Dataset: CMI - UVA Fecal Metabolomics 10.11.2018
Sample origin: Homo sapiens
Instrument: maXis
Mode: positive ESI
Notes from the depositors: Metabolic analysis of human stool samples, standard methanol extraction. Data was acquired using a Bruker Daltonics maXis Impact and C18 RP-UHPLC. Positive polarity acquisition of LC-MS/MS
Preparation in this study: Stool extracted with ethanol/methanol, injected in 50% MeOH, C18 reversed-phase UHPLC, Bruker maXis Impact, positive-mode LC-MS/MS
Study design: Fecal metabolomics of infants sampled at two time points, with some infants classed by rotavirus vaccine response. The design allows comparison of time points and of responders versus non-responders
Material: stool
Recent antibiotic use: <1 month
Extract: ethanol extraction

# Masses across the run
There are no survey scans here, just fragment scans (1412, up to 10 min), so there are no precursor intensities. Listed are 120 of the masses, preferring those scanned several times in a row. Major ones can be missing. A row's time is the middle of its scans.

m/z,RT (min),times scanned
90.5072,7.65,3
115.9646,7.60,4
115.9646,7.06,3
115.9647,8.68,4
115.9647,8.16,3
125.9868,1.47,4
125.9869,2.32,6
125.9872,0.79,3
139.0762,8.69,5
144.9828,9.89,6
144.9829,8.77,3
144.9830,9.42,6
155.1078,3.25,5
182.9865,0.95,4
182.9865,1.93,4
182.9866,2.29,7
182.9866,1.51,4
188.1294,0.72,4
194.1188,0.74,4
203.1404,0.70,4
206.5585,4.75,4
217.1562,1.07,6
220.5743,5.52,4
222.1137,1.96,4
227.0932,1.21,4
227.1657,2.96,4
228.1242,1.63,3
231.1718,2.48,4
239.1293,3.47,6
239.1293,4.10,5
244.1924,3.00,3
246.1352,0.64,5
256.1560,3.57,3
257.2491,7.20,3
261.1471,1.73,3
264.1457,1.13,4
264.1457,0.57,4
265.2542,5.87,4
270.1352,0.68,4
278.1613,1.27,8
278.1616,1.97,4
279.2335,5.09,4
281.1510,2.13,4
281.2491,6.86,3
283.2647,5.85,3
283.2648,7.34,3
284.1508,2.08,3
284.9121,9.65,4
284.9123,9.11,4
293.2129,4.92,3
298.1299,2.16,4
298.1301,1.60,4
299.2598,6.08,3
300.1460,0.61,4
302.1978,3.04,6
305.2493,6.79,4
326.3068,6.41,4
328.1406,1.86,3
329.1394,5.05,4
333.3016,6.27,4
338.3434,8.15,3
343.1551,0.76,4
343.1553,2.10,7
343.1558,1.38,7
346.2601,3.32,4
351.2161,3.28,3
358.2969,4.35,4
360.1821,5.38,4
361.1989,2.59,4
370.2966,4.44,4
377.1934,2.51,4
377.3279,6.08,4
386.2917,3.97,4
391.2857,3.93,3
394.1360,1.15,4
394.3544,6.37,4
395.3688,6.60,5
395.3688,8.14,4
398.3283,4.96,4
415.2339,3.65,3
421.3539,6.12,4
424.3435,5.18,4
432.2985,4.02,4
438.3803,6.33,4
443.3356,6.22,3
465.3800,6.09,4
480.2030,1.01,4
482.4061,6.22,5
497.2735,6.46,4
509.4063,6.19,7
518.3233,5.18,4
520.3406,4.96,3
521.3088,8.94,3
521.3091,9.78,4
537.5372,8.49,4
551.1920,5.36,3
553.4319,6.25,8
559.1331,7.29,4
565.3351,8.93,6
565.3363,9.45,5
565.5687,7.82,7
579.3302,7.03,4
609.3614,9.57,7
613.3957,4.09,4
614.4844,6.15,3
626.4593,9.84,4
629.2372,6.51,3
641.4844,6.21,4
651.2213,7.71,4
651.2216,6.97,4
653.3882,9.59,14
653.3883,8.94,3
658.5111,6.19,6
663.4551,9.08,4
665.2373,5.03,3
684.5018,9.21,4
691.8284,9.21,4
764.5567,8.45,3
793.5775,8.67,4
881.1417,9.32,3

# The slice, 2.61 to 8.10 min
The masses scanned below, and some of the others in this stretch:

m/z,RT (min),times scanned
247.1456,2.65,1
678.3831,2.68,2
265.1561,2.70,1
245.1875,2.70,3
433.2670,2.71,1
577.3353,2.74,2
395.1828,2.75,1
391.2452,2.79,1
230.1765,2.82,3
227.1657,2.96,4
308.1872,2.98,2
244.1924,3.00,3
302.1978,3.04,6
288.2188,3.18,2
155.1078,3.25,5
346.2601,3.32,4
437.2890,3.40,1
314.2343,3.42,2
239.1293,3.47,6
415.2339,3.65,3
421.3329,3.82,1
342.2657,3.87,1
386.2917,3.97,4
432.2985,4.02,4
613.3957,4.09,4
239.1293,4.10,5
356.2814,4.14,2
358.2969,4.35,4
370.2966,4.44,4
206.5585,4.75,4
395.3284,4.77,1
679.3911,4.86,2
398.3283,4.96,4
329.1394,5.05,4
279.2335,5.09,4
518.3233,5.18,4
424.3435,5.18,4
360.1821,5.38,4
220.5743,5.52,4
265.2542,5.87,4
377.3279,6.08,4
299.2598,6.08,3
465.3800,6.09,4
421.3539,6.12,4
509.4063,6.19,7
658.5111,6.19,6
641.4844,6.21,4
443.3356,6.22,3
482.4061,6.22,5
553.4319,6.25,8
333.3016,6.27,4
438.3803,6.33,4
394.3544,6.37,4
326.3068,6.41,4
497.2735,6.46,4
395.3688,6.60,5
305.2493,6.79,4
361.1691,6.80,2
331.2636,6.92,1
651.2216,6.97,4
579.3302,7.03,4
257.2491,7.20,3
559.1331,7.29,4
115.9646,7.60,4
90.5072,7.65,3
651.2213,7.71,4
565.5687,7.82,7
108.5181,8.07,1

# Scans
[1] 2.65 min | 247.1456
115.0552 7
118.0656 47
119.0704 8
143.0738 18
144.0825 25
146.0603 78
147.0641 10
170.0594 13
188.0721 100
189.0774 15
Ion formula C14H19N2O2+; adduct and structure open. (p = 1.00). Class: Carboxylic acids and derivatives.
Peak formulas, by exact mass:
- 115.0552 C9H7+
- 118.0656 C8H8N+
- 143.0738 C10H9N+•
- 146.0603 C9H8NO+
- 188.0721 C11H10NO2+

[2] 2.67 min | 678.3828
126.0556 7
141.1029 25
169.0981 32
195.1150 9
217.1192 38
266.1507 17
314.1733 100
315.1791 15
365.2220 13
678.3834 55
Likely formula C32H51N7O9 ([M+H]+, ion C32H52N7O9+). (p = 0.98). Class: Polypeptides.
Candidates for C32H51N7O9 [M+H]+, with the chance of each:
- CC(N)C(=O)N1CCCC1C(=O)N1CCCC1C(=O)NC(C(=O)N1CCCC1C(=O)N1CCCC1C(=O)NC(C(=O)O)C(C)O)C(C)C (in silico), p=20%
- none of these, p=80%
Peak formulas, by exact mass:
- 126.0556 C6H8NO2+
- 141.1029 C7H13N2O+
- 169.0981 C8H13N2O2+
- 217.1192 C9H17N2O4+
- 266.1507 C13H20N3O3+
- 678.3834 C32H52N7O9+ (precursor)

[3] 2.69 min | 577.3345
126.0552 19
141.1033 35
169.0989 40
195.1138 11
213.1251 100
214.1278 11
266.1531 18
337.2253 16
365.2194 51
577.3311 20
Likely formula C28H44N6O7 ([M+H]+, ion C28H45N6O7+). (p = 0.94). Class: Polypeptides.
Candidates for C28H44N6O7 [M+H]+, with the chance of each:
- CC(N)C(=O)N1CCCC1C(=O)N1CCCC1C(=O)NC(C(=O)N1CCCC1C(=O)N1CCCC1C(=O)O)C(C)C (in silico), p=19%
- none of these, p=81%
Peak formulas, by exact mass:
- 126.0552 C6H8NO2+
- 141.1033 C7H13N2O+
- 169.0989 C8H13N2O2+
- 195.1138 C10H15N2O2+
- 213.1251 C10H17N2O3+
- 365.2194 C18H29N4O4+
- 577.3311 C28H45N6O7+ (precursor)

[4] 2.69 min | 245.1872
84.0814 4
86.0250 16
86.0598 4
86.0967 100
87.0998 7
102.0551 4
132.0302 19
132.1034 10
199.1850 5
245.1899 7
Ion formula C12H25N2O3+; adduct and structure open. (p = 1.00). Class: Carboxylic acids and derivatives. Possibly formed in the source.
Peak formulas, by exact mass:
- 84.0814 C5H10N+
- 86.0250 C3H4NO2+
- 86.0598 C4H8NO+
- 86.0967 C5H12N+
- 102.0551 C4H8NO2+
- 132.1034 C6H14NO2+
- 245.1899 C12H25N2O3+ (precursor)

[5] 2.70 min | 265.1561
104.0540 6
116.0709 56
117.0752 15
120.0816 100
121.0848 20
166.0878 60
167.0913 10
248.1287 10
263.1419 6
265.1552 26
Likely formula C14H20N2O3 ([M+H]+, ion C14H21N2O3+). (p = 0.95). Class: Carboxylic acids and derivatives.
Peak formulas, by exact mass:
- 116.0709 C5H10NO2+
- 120.0816 C8H10N+
- 166.0878 C9H12NO2+
- 248.1287 C14H18NO3+
- 265.1552 C14H21N2O3+ (precursor)

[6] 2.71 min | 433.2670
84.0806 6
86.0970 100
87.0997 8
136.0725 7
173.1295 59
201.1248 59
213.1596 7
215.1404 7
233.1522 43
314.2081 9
Likely formula C19H36N4O7 ([M+H]+, ion C19H37N4O7+). (p = 0.94).
Candidates for C19H36N4O7 [M+H]+, with the chance of each:
- CC(C)CC(NC(=O)C(NC(=O)C(N)C(C)O)C(C)C)C(=O)NC(C(=O)O)C(C)O (in silico), p=8%
- CCC(C)C(NC(=O)C(NC(=O)C(N)C(C)O)C(C)C)C(=O)NC(C(=O)O)C(C)O (in silico), p=3%
- none of these, p=89%
Peak formulas, by exact mass:
- 84.0806 C5H10N+
- 86.0970 C5H12N+
- 136.0725 C3H10N3O3+
- 173.1295 C8H17N2O2+
- 201.1248 C9H17N2O3+
- 213.1596 C11H21N2O2+
- 215.1404 C10H19N2O3+
- 233.1522 C13H19N3O+•
- 314.2081 C15H28N3O4+

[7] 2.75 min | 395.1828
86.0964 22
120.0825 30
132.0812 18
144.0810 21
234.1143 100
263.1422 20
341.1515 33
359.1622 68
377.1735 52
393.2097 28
Likely formula C19H26N2O7 ([M+H]+, ion C19H27N2O7+). (p = 0.91). Class: Carboxylic acids and derivatives.
Peak formulas, by exact mass:
- 86.0964 C5H12N+
- 132.0812 C9H10N+
- 144.0810 C10H10N+
- 234.1143 C13H16NO3+
- 341.1515 C19H21N2O4+
- 359.1622 C19H23N2O5+
- 377.1735 C19H25N2O6+

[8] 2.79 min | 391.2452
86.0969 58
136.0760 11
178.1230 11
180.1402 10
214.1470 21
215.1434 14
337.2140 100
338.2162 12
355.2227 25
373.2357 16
Likely formula C18H34N2O7 ([M+H]+, ion C18H35N2O7+). (p = 0.90). Class: Carboxylic acids and derivatives.
Peak formulas, by exact mass:
- 86.0969 C5H12N+
- 136.0760 C8H10NO+
- 178.1230 C11H16NO+
- 180.1402 C11H18NO+
- 214.1470 C14H18N2+•
- 215.1434 C15H19O+
- 337.2140 C18H29N2O4+
- 355.2227 C18H31N2O5+
- 373.2357 C18H33N2O6+

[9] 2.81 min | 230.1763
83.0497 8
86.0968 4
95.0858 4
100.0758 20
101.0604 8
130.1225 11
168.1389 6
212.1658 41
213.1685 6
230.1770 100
Ion formula C12H24NO3+; adduct and structure open. (p = 1.00).
Peak formulas, by exact mass:
- 83.0497 C5H7O+
- 86.0968 C5H12N+
- 95.0858 C7H11+
- 100.0758 C5H10NO+
- 101.0604 C5H9O2+
- 130.1225 C7H16NO+
- 168.1389 C10H18NO+
- 212.1658 C12H22NO2+
- 230.1770 C12H24NO3+ (precursor)

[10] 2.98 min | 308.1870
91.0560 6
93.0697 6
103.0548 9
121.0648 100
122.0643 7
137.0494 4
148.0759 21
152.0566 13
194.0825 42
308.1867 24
Likely formula C17H25NO4 ([M+H]+, ion C17H26NO4+). (p = 0.95). Class: Carboxylic acids and derivatives.
Candidates for C17H25NO4 [M+H]+, with the chance of each:
- CCCCCC(=O)CC(NCCc1ccc(O)cc1)C(=O)O (in silico), p=17%
- none of these, p=83%
Peak formulas, by exact mass:
- 93.0697 C7H9+
- 103.0548 C8H7+
- 121.0648 C8H9O+
- 148.0759 C9H10NO+
- 194.0825 C10H12NO3+
- 308.1867 C17H26NO4+ (precursor)

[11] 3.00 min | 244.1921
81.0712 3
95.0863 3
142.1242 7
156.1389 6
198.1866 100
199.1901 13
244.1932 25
Likely formula C13H25NO3 ([M+H]+, ion C13H26NO3+). (p = 0.98). Class: Carboxylic acids and derivatives.
Peak formulas, by exact mass:
- 142.1242 C8H16NO+
- 156.1389 C9H18NO+
- 198.1866 C12H24NO+
- 244.1932 C13H26NO3+ (precursor)

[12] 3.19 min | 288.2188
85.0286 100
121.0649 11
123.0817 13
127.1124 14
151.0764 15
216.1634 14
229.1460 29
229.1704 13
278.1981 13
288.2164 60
Ion formula C15H30NO4+; adduct and structure open. (p = 0.99). Class: Fatty Acyls.
Peak formulas, by exact mass:
- 85.0286 C4H5O2+
- 121.0649 C8H9O+
- 123.0817 C8H11O+
- 127.1124 C8H15O+
- 151.0764 C9H11O2+
- 288.2164 C15H30NO4+ (precursor)

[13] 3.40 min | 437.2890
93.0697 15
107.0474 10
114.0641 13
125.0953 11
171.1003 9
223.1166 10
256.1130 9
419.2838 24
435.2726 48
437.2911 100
Low-mass fragments fit 93.0697 C7H9+. Formula: undetermined. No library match.

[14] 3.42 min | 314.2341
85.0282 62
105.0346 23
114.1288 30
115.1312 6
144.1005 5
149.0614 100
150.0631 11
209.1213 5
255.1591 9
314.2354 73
Ion formula C17H32NO4+; adduct and structure open. (p = 0.93).
Peak formulas, by exact mass:
- 85.0282 C4H5O2+
- 105.0346 C7H5O+
- 114.1288 C7H16N+
- 149.0614 C9H9O2+
- 255.1591 C14H23O4+
- 314.2354 C17H32NO4+ (precursor)

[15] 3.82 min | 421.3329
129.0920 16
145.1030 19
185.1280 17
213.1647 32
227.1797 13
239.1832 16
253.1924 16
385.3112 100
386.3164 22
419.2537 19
Ion formula C26H45O4+; adduct and structure open. (p = 1.00). Class: Steroids and steroid derivatives.
Candidates, with the chance of each:
- Obeticholic acid, CCC1C(O)C2C3CCC(C(C)CCC(=O)O)C3(C)CCC2C2(C)CCC(O)CC12 as [M+H]+, p=23%
- CCOC(=O)CCC(C)C1CCC2C3C(O)CC4CC(O)CCC4(C)C3CCC12C as [M+H]+, p=7%
- COC(=O)CCC(C)C1CCC2C3C(O)CC4CC(C)CCC4(C)C3CC(O)C12C as [M+H]+, p=4%
- CC(O)C(O)CCC(C)C1CCC2C3C(O)CC4CC(O)CCC4(C)C3CC(O)C12C as [M+H-H2O]+, p=4%
- none of these, p=62%
Peak formulas, by exact mass:
- 129.0920 C7H13O2+
- 213.1647 C16H21+
- 227.1797 C17H23+
- 385.3112 C26H41O2+

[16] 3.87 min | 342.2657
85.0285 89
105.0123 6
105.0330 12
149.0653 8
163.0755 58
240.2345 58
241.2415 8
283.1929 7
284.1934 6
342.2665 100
Ion formula C19H36NO4+; adduct and structure open. (p = 0.99). Class: Fatty Acyls.
Peak formulas, by exact mass:
- 85.0285 C4H5O2+
- 105.0330 C7H5O+
- 163.0755 C10H11O2+
- 240.2345 C15H30NO+
- 283.1929 C16H27O4+
- 342.2665 C19H36NO4+ (precursor)

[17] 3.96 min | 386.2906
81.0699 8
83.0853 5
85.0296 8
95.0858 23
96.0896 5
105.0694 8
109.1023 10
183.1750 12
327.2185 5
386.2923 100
Ion formula C21H40NO5+; adduct and structure open. (p = 0.95).
Peak formulas, by exact mass:
- 81.0699 C6H9+
- 83.0853 C6H11+
- 85.0296 C4H5O2+
- 95.0858 C7H11+
- 105.0694 C8H9+
- 109.1023 C8H13+
- 183.1750 C12H23O+
- 327.2185 C18H31O5+
- 386.2923 C21H40NO5+ (precursor)

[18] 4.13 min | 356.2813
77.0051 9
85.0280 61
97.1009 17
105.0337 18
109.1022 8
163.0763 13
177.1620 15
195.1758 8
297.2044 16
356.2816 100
Ion formula C20H38NO4+; adduct and structure open. (p = 0.95).
Peak formulas, by exact mass:
- 85.0280 C4H5O2+
- 97.1009 C7H13+
- 105.0337 C7H5O+
- 109.1022 C8H13+
- 163.0763 C10H11O2+
- 195.1758 C13H23O+
- 356.2816 C20H38NO4+ (precursor)

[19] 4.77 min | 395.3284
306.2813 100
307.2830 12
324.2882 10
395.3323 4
Tentative formulas, best first: C23H43N2O3+ 0.48. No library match.

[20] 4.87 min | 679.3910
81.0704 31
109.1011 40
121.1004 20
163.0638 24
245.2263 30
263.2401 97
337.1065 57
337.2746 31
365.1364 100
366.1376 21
Tentative composition C37H59O9S+. (p = 0.74).
Peak formulas, by exact mass:
- 81.0704 C6H9+
- 109.1011 C8H13+
- 245.2263 C18H29+
- 337.1065 C24H17S+
- 337.2746 C21H37O3+
- 365.1364 C26H21S+

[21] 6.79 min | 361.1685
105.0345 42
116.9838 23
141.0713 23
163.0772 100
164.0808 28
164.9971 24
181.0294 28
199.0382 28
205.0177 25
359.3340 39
Low-mass fragments fit 141.0713 C11H9+. Formula: undetermined. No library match.

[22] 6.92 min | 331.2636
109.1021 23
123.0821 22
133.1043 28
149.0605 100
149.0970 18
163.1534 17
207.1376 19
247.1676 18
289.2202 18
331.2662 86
Ion formula C22H35O2+; adduct and structure open. This scan alone may not settle the call.

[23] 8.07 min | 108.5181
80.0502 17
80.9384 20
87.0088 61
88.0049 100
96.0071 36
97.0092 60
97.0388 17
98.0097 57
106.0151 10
Formula: undetermined. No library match.

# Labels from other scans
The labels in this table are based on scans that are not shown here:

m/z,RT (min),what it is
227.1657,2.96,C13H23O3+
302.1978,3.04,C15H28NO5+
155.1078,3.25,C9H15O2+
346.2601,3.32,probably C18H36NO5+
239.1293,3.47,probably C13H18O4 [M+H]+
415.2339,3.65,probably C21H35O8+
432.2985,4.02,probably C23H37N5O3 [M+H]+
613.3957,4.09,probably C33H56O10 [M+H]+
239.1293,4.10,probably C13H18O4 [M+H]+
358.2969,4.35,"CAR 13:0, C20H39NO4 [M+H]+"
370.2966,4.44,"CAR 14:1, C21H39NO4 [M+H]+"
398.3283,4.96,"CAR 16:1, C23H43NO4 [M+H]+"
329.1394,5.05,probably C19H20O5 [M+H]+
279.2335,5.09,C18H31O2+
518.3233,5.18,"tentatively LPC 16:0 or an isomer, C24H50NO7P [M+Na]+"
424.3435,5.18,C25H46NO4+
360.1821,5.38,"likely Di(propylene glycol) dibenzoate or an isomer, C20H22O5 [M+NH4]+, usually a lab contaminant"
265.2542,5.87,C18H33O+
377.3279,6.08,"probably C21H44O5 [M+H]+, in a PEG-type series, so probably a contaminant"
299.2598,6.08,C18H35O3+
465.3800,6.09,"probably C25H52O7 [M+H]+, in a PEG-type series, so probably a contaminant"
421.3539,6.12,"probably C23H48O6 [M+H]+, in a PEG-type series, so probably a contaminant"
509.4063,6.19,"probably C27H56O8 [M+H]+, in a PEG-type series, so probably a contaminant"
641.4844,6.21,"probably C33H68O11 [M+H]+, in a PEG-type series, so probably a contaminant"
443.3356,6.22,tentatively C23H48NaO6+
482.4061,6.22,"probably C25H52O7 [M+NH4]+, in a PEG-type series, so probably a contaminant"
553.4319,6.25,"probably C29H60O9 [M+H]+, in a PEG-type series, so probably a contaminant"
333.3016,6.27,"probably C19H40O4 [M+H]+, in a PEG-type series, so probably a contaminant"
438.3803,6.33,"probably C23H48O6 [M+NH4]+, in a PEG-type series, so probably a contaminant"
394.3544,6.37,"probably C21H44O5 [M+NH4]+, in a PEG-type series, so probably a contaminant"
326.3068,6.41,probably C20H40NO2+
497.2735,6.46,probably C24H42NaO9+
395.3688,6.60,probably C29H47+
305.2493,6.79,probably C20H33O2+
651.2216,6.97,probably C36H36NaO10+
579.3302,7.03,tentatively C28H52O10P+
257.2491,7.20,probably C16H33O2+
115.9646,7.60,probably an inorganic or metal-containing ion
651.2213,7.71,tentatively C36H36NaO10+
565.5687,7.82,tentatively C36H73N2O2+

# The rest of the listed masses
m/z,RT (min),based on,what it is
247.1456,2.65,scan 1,C14H19N2O2+
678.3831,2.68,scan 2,probably C32H51N7O9 [M+H]+
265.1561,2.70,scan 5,probably C14H20N2O3 [M+H]+
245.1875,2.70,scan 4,C12H25N2O3+
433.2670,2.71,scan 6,probably C19H36N4O7 [M+H]+
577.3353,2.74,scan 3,probably C28H44N6O7 [M+H]+
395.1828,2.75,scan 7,probably C19H26N2O7 [M+H]+
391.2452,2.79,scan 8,probably C18H34N2O7 [M+H]+
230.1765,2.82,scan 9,C12H24NO3+
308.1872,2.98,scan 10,probably C17H25NO4 [M+H]+
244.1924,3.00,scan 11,probably C13H25NO3 [M+H]+
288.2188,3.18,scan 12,C15H30NO4+
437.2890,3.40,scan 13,unassigned
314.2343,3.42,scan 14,C17H32NO4+
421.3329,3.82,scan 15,C26H45O4+
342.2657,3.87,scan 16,C19H36NO4+
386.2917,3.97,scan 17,C21H40NO5+
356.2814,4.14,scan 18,C20H38NO4+
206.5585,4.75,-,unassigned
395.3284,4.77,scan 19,unassigned
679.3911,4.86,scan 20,tentatively C37H59O9S+
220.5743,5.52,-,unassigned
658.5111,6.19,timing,"probably [M+NH4]+ of the molecule that gives 641.4844 (C33H68O11), in a PEG-type series, so probably a contaminant"
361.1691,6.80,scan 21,unassigned
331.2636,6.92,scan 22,probably C22H35O2+
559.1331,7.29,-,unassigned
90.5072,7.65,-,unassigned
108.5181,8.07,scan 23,unassigned

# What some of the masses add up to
- At 6.21 min, 2 masses probably come from one molecule, C33H68O11, in a PEG-type series, so probably a contaminant: 641.4844 [M+H]+ and 658.5111 [M+NH4]+.